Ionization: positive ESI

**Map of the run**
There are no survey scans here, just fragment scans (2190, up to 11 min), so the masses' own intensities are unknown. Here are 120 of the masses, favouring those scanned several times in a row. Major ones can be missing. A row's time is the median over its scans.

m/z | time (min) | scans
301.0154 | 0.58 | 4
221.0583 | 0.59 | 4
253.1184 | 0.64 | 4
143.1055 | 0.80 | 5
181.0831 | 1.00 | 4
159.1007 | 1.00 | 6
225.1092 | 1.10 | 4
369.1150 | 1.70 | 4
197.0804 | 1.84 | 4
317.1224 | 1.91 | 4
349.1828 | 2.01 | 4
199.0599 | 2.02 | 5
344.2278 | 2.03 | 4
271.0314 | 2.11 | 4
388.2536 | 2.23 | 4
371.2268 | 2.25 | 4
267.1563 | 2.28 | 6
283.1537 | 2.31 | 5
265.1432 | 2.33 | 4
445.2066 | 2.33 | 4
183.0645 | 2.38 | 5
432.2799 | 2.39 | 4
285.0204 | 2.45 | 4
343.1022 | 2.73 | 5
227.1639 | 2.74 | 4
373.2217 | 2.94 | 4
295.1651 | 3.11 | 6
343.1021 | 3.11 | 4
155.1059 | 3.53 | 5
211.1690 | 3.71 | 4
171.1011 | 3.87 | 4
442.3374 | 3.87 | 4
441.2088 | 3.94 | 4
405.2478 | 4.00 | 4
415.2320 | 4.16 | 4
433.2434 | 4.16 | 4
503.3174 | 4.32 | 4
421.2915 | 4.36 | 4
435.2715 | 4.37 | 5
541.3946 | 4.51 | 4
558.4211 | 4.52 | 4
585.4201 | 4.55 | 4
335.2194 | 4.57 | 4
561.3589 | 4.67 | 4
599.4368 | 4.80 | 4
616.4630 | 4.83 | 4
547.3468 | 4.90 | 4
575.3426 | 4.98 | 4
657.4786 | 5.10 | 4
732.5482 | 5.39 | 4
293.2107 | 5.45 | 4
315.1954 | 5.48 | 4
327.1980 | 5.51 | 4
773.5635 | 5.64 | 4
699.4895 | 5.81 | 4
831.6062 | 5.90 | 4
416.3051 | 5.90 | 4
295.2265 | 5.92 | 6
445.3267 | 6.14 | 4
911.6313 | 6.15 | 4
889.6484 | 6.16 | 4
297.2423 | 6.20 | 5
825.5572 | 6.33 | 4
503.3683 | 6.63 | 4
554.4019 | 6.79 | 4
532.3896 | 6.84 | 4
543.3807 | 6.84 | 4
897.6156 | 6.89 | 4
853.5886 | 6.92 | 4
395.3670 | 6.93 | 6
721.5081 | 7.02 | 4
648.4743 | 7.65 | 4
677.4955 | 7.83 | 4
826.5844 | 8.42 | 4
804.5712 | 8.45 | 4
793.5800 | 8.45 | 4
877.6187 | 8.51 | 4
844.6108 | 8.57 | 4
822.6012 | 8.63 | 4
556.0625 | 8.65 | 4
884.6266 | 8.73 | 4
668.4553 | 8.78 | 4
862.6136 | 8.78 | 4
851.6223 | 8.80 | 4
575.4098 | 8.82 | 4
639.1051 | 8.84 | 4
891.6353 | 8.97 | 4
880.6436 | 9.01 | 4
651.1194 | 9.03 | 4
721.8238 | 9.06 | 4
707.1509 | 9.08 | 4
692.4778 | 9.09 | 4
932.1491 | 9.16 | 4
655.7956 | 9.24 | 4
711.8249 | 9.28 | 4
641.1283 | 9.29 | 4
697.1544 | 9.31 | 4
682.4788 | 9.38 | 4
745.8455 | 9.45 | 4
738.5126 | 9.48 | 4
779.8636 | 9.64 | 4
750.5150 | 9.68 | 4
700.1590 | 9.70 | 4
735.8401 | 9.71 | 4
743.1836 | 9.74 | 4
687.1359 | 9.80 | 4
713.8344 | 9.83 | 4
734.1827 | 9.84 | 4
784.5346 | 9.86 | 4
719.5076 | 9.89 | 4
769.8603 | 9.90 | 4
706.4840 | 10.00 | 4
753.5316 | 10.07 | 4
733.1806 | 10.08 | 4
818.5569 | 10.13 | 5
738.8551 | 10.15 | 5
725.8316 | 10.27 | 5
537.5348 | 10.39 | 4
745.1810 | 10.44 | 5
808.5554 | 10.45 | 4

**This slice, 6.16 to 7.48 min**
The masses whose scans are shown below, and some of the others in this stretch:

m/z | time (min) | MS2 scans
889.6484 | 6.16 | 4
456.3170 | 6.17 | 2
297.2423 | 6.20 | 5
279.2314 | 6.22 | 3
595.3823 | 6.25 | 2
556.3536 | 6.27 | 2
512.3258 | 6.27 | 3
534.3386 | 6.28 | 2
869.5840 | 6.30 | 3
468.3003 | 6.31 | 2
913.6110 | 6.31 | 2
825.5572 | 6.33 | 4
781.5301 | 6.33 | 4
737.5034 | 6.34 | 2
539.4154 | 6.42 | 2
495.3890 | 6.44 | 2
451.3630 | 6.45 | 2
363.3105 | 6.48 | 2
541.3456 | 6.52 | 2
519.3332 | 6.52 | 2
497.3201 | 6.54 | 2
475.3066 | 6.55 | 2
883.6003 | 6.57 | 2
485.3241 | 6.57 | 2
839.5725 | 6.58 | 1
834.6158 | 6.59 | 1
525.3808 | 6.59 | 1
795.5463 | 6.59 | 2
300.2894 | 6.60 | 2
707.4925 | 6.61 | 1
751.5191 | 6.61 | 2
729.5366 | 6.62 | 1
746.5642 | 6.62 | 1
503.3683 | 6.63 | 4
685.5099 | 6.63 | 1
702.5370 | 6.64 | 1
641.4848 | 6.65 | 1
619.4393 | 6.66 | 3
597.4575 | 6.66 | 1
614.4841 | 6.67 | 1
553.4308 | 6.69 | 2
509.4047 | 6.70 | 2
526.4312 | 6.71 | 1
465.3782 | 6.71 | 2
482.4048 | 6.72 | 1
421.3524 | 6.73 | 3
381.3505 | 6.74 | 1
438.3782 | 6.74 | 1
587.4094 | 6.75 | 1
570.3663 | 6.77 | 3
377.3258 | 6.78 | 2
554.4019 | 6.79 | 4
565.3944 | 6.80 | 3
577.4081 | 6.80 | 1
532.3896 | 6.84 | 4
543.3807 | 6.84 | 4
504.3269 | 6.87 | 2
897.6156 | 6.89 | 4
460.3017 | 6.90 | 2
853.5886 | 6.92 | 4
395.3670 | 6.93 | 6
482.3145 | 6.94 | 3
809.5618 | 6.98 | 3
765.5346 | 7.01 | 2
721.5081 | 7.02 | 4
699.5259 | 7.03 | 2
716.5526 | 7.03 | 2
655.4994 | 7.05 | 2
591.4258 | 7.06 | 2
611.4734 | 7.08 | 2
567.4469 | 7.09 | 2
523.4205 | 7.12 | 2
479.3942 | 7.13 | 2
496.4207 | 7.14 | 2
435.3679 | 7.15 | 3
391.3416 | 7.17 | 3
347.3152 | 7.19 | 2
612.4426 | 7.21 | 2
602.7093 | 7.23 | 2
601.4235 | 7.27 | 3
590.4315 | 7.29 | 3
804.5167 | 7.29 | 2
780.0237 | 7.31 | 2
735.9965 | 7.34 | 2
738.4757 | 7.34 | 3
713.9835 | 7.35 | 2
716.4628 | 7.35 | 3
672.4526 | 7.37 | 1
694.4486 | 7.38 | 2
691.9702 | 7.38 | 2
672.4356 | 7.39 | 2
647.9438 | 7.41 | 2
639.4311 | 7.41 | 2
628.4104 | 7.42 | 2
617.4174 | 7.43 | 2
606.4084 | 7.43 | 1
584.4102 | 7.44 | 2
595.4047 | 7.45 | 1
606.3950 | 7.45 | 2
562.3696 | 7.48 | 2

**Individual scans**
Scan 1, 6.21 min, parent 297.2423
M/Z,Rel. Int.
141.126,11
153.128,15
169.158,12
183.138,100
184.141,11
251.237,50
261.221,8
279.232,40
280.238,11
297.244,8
Fragments: 251.237 C17H31O+, 183.138 C11H19O2+. Composition C18H33O3+; not identified further.

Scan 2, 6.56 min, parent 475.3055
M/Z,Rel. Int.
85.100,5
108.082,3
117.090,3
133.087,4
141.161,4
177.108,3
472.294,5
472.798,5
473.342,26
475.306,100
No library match. No confident formula.

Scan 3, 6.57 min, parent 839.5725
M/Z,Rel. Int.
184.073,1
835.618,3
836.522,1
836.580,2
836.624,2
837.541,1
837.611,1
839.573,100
Ion formula probably C41H84NaO15+. Another ion of the same compound would help confirm this.

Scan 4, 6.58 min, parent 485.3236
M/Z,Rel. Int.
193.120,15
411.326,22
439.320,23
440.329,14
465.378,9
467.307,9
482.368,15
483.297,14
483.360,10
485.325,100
Composition C30H45O5+; not identified further. A better scan would help confirm this.

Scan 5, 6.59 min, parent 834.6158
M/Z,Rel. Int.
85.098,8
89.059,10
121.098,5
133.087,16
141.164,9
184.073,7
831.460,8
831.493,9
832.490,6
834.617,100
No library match. No confident formula. Fragments with one fitting formula: 141.164 C10H21+, 89.059 C4H9O2+.

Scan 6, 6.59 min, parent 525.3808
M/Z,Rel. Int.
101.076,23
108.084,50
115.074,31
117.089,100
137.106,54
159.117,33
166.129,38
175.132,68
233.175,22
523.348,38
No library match. No confident formula.

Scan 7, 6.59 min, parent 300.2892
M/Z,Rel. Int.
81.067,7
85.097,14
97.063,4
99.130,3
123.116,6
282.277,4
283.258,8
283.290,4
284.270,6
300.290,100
Composition C18H38NO2+; not identified further.

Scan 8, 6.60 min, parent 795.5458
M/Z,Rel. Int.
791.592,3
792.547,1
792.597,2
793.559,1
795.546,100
Ion formula probably C39H80NaO14+. Another ion of the same compound would help confirm this.

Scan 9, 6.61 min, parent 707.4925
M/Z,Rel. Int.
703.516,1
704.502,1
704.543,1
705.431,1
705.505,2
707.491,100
Ion formula probably C35H72NaO12+. Another ion of the same compound would help confirm this.

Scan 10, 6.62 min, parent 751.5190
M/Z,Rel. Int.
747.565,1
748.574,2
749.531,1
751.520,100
Ion formula probably C37H76NaO13+. Another ion of the same compound would help confirm this.

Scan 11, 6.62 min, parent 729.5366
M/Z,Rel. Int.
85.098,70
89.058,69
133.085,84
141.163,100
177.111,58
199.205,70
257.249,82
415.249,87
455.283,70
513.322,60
Ion formula probably C37H77O13+. A better scan would help confirm this.

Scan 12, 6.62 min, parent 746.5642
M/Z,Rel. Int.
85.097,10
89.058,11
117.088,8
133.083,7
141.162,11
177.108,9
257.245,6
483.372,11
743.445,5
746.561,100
Ion formula probably C37H80NO13+. A better scan would help confirm this.

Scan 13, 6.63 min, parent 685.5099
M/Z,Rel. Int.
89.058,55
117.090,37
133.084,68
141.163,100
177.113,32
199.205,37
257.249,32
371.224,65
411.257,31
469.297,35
Ion formula probably C35H73O12+. A better scan would help confirm this.

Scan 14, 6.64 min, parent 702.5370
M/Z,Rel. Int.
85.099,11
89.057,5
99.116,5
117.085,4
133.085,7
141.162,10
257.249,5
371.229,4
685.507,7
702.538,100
Ion formula probably C35H76NO12+.

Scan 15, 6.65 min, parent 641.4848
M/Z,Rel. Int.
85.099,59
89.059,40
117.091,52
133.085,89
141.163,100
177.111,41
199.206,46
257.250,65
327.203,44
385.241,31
Ion formula probably C33H69O11+. A better scan would help confirm this.
Structure candidates for C33H68O11 [M+H]+, most likely first: C13-Alcohol-10-ethoxylate, CCCCCCCCCCCCCOCCOCCOCCOCCOCCOCCOCCOCCOCCOCCO, p=0.10; not listed, p=0.90

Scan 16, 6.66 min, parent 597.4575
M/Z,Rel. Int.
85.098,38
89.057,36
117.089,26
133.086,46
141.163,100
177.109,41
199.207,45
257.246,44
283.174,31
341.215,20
Composition C31H65O10+; not identified further. A better scan would help confirm this.

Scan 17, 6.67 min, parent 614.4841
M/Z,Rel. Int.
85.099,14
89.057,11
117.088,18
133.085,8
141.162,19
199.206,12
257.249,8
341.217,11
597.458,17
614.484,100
Ion formula probably C31H68NO10+. A better scan would help confirm this.

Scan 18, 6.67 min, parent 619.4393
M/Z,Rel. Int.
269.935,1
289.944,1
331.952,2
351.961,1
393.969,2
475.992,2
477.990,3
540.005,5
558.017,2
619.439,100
Composition C31H64NaO10+; not identified further. Another ion of the same compound would help confirm this.

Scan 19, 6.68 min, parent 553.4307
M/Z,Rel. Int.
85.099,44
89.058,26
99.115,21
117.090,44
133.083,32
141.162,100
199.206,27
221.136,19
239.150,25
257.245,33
Ion formula probably C29H61O9+. A better scan would help confirm this.

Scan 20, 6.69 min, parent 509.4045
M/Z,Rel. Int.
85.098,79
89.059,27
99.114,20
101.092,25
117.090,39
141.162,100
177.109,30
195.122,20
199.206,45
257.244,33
Ion formula probably C27H57O8+. A better scan would help confirm this. Some main peaks are unassigned, so the spectrum may be mixed.

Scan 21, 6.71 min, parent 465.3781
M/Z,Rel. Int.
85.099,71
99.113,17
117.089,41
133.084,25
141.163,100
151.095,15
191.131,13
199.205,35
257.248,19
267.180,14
Ion formula probably C25H53O7+. A better scan would help confirm this.

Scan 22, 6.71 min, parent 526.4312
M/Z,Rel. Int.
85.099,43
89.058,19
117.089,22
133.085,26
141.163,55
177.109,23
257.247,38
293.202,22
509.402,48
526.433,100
Assigned product ions: 509.402 C27H57O8+, 141.163 C10H21+. Likely formula C27H56O8 ([M+NH4]+, ion C27H60NO8+).

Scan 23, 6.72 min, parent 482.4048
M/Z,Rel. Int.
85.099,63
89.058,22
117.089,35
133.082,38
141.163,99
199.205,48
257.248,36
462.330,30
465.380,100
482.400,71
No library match. No confident formula. Fragments with one fitting formula: 141.163 C10H21+.

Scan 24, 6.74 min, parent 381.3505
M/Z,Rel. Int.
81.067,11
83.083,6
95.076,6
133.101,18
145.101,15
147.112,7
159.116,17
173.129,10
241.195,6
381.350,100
Ion formula probably C28H45+.

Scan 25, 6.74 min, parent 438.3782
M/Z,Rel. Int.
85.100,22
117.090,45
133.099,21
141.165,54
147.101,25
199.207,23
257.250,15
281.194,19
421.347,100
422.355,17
Composition C23H52NO6+; not identified further. A better scan would help confirm this.

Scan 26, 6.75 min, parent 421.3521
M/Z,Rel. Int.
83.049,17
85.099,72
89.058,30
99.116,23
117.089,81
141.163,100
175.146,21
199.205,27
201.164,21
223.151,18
Ion formula probably C23H49O6+. A better scan would help confirm this.

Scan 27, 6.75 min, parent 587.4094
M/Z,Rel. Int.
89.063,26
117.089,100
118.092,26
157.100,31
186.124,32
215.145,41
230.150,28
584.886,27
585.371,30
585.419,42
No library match. No confident formula. Fragments with one fitting formula: 157.100 C12H13+.

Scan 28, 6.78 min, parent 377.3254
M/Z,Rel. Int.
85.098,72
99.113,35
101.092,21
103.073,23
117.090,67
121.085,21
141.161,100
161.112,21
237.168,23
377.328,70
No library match. No confident formula. Fragments with one fitting formula: 121.085 C5H13O3+.

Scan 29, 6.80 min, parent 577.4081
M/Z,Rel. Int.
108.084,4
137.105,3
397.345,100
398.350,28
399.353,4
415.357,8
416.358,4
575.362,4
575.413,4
Ion formula probably C34H57O7+. A better scan would help confirm this.
Structure candidates for C34H56O7 [M+H]+, most likely first: CC1CCC2(CC3CC4C5CCC6CC(OC7OC(CO)C(O)C(O)C7O)CCC6(C)C5CCC4(C)C3C2C)OC1, p=0.10; CC(C)C(C)CCC(C)C1CCC2C3CC=C4CC(OC5OC(CO)C(O)C(O)C5O)CCC4(C)C3C(=O)CC12C, p=0.09; not listed, p=0.81

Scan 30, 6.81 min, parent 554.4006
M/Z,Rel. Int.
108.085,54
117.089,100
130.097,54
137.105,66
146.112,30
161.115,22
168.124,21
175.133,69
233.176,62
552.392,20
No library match. No confident formula. Fragments with one fitting formula: 168.124 C7H14N5+, 130.097 C5H12N3O+.

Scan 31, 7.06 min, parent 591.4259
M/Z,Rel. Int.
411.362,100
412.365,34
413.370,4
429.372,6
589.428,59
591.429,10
Fragments: 429.372 C29H49O2+, 411.362 C29H47O+. Likely formula C35H58O7 ([M+H]+, ion C35H59O7+).
Structure candidates for C35H58O7 [M+H]+, most likely first: CCC(CCC(C)C1CCC2C3C(=O)C=C4CC(OC5OC(CO)C(O)C(O)C5O)CCC4(C)C3CCC12C)C(C)C, p=0.47; not listed, p=0.53

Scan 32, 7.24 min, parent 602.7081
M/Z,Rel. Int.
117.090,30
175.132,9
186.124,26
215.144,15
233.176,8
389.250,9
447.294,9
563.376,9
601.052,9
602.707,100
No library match. No confident formula.

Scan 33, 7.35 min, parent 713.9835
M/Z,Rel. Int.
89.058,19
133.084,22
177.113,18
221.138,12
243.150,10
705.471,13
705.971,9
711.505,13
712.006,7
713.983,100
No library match. No confident formula.

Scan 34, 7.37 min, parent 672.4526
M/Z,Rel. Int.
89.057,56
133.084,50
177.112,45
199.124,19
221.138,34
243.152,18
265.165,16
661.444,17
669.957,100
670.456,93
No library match. No confident formula.

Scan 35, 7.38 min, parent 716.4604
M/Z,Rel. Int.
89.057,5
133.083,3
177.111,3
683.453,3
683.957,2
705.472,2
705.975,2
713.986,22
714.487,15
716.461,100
Ion formula probably C34H70NO12S+. A better scan would help confirm this.

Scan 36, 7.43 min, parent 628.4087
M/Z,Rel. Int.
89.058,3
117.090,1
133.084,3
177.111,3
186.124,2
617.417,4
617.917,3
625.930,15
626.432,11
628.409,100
Ion formula probably C30H62NO10S+. A better scan would help confirm this.

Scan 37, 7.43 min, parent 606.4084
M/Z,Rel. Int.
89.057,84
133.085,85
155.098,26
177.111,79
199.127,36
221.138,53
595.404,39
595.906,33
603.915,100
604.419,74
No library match. No confident formula.

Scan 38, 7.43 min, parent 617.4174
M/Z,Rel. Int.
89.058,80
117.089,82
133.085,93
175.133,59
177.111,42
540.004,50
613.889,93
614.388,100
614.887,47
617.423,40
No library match. No confident formula.

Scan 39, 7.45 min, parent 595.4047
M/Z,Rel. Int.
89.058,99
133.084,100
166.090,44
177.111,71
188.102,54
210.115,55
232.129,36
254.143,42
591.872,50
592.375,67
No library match. No confident formula.

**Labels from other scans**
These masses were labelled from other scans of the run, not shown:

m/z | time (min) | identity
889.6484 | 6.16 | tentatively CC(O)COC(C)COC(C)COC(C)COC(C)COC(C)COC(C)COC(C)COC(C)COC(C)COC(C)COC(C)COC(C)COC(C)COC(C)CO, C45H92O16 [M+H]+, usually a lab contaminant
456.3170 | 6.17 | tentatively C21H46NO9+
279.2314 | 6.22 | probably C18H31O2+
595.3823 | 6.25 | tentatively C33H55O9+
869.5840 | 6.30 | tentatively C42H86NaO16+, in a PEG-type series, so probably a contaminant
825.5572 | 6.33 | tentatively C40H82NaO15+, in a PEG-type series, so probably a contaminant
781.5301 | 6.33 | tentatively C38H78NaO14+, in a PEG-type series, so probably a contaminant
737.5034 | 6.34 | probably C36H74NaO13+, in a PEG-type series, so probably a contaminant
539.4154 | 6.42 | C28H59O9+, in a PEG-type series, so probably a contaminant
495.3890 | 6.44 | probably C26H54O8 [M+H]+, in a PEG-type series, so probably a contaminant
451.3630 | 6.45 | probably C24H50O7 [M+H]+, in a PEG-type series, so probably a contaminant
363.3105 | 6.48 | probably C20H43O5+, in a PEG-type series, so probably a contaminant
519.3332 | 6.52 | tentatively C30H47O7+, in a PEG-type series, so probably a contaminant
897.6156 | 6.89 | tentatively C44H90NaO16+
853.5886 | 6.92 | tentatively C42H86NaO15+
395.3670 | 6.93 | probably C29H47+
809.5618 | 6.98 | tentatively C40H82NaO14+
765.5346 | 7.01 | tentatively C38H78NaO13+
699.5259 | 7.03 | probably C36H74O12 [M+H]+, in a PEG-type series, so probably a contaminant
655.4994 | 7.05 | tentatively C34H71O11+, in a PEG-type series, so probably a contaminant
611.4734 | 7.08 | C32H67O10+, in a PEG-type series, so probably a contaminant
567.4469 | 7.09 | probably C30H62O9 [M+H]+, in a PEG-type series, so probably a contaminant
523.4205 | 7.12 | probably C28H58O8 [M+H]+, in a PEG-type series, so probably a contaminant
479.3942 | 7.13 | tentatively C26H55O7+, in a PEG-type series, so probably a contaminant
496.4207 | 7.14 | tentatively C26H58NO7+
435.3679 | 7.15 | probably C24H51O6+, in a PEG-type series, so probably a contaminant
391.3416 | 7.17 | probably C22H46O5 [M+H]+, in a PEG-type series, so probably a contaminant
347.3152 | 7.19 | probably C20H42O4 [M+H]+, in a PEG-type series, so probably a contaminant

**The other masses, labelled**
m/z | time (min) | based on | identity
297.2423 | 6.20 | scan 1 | C18H33O3+
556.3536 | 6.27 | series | probably an ethoxylated polymer, in a series 44.026 Da apart in neutral mass
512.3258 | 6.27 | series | probably an ethoxylated polymer, in a series 44.026 Da apart in neutral mass
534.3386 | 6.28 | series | probably an ethoxylated polymer, in a series 44.026 Da apart in neutral mass
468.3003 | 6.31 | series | probably an ethoxylated polymer, in a series 44.026 Da apart in neutral mass
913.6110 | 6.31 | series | probably an ethoxylated polymer, in a series 44.026 Da apart in neutral mass
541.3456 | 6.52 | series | probably an ethoxylated polymer, in a series 44.026 Da apart in neutral mass
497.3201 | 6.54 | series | probably an ethoxylated polymer, in a series 44.026 Da apart in neutral mass
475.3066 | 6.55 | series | probably an ethoxylated polymer, in a series 44.026 Da apart in neutral mass
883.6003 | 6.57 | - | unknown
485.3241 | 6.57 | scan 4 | probably C30H45O5+
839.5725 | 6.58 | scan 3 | tentatively C41H84NaO15+
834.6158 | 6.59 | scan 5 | unknown
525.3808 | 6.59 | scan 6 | unknown
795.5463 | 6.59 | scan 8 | tentatively C39H80NaO14+
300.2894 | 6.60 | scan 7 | probably C18H38NO2+
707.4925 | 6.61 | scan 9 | tentatively C35H72NaO12+
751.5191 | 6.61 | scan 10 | tentatively C37H76NaO13+
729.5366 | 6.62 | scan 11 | tentatively C37H77O13+, in a PEG-type series, so probably a contaminant
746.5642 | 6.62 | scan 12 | tentatively C37H80NO13+
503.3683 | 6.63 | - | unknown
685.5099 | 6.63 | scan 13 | tentatively C35H73O12+, in a PEG-type series, so probably a contaminant
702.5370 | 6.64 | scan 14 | tentatively C35H76NO12+
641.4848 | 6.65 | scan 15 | tentatively C33H69O11+, in a PEG-type series, so probably a contaminant
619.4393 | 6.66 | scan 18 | probably C31H64NaO10+
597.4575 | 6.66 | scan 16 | probably C31H65O10+, in a PEG-type series, so probably a contaminant
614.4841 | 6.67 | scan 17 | tentatively C31H68NO10+
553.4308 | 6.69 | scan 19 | tentatively C29H61O9+, in a PEG-type series, so probably a contaminant
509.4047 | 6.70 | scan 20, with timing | probably [M+H]+ of the molecule that gives 526.4312 (C27H56O8)
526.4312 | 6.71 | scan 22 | probably C27H56O8 [M+NH4]+
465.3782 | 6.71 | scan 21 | tentatively C25H53O7+, in a PEG-type series, so probably a contaminant
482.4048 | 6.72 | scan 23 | unknown
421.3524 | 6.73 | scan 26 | tentatively C23H49O6+, in a PEG-type series, so probably a contaminant
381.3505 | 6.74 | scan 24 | tentatively C28H45+
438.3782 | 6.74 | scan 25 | probably C23H52NO6+
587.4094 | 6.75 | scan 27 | unknown
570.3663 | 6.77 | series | probably an ethoxylated polymer, in a series 44.026 Da apart in neutral mass
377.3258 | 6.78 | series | probably an ethoxylated polymer, in a series 44.026 Da apart in neutral mass
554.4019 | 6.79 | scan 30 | unknown
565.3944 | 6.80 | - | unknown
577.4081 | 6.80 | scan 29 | tentatively C34H57O7+
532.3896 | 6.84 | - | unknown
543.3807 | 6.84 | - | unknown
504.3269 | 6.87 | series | probably an ethoxylated polymer, in a series 44.026 Da apart in neutral mass
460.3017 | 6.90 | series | probably an ethoxylated polymer, in a series 44.026 Da apart in neutral mass
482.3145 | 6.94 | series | probably an ethoxylated polymer, in a series 44.026 Da apart in neutral mass
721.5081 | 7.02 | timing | probably [M+Na]+ of the molecule that gives 699.5259 (C36H74O12), in a PEG-type series, so probably a contaminant
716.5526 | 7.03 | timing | probably [M+NH4]+ of the molecule that gives 699.5259 (C36H74O12), in a PEG-type series, so probably a contaminant
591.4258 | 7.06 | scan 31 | probably C35H58O7 [M+H]+
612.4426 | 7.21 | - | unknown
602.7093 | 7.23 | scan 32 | unknown
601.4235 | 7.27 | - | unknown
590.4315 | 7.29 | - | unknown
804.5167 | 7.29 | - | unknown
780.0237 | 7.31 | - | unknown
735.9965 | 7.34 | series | probably an ethoxylated polymer, in a series 44.026 Da apart in neutral mass
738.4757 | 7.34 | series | probably an ethoxylated polymer, in a series 44.026 Da apart in neutral mass
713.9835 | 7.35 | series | probably an ethoxylated polymer, in a series 44.026 Da apart in neutral mass
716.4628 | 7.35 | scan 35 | tentatively C34H70NO12S+, in a PEG-type series, so probably a contaminant
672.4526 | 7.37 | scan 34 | unknown
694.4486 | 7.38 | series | probably an ethoxylated polymer, in a series 44.026 Da apart in neutral mass
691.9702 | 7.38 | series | probably an ethoxylated polymer, in a series 44.026 Da apart in neutral mass
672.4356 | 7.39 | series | probably an ethoxylated polymer, in a series 44.026 Da apart in neutral mass
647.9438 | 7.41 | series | probably an ethoxylated polymer, in a series 44.026 Da apart in neutral mass
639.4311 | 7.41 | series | probably an ethoxylated polymer, in a series 44.026 Da apart in neutral mass
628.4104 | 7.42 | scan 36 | tentatively C30H62NO10S+, in a PEG-type series, so probably a contaminant
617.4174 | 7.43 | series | probably an ethoxylated polymer, in a series 44.026 Da apart in neutral mass
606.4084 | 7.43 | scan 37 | unknown
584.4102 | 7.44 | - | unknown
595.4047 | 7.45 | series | probably an ethoxylated polymer, in a series 44.026 Da apart in neutral mass
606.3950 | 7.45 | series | probably an ethoxylated polymer, in a series 44.026 Da apart in neutral mass
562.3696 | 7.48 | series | probably an ethoxylated polymer, in a series 44.026 Da apart in neutral mass

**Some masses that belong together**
- At 6.71 min, 2 masses probably come from one molecule, C27H56O8: 526.4312 [M+NH4]+ and 509.4047 [M+H]+.
- At 7.03 min, 3 masses probably come from one molecule, C36H74O12, in a PEG-type series, so probably a contaminant: 699.5259 [M+H]+, 721.5081 [M+Na]+ and 716.5526 [M+NH4]+.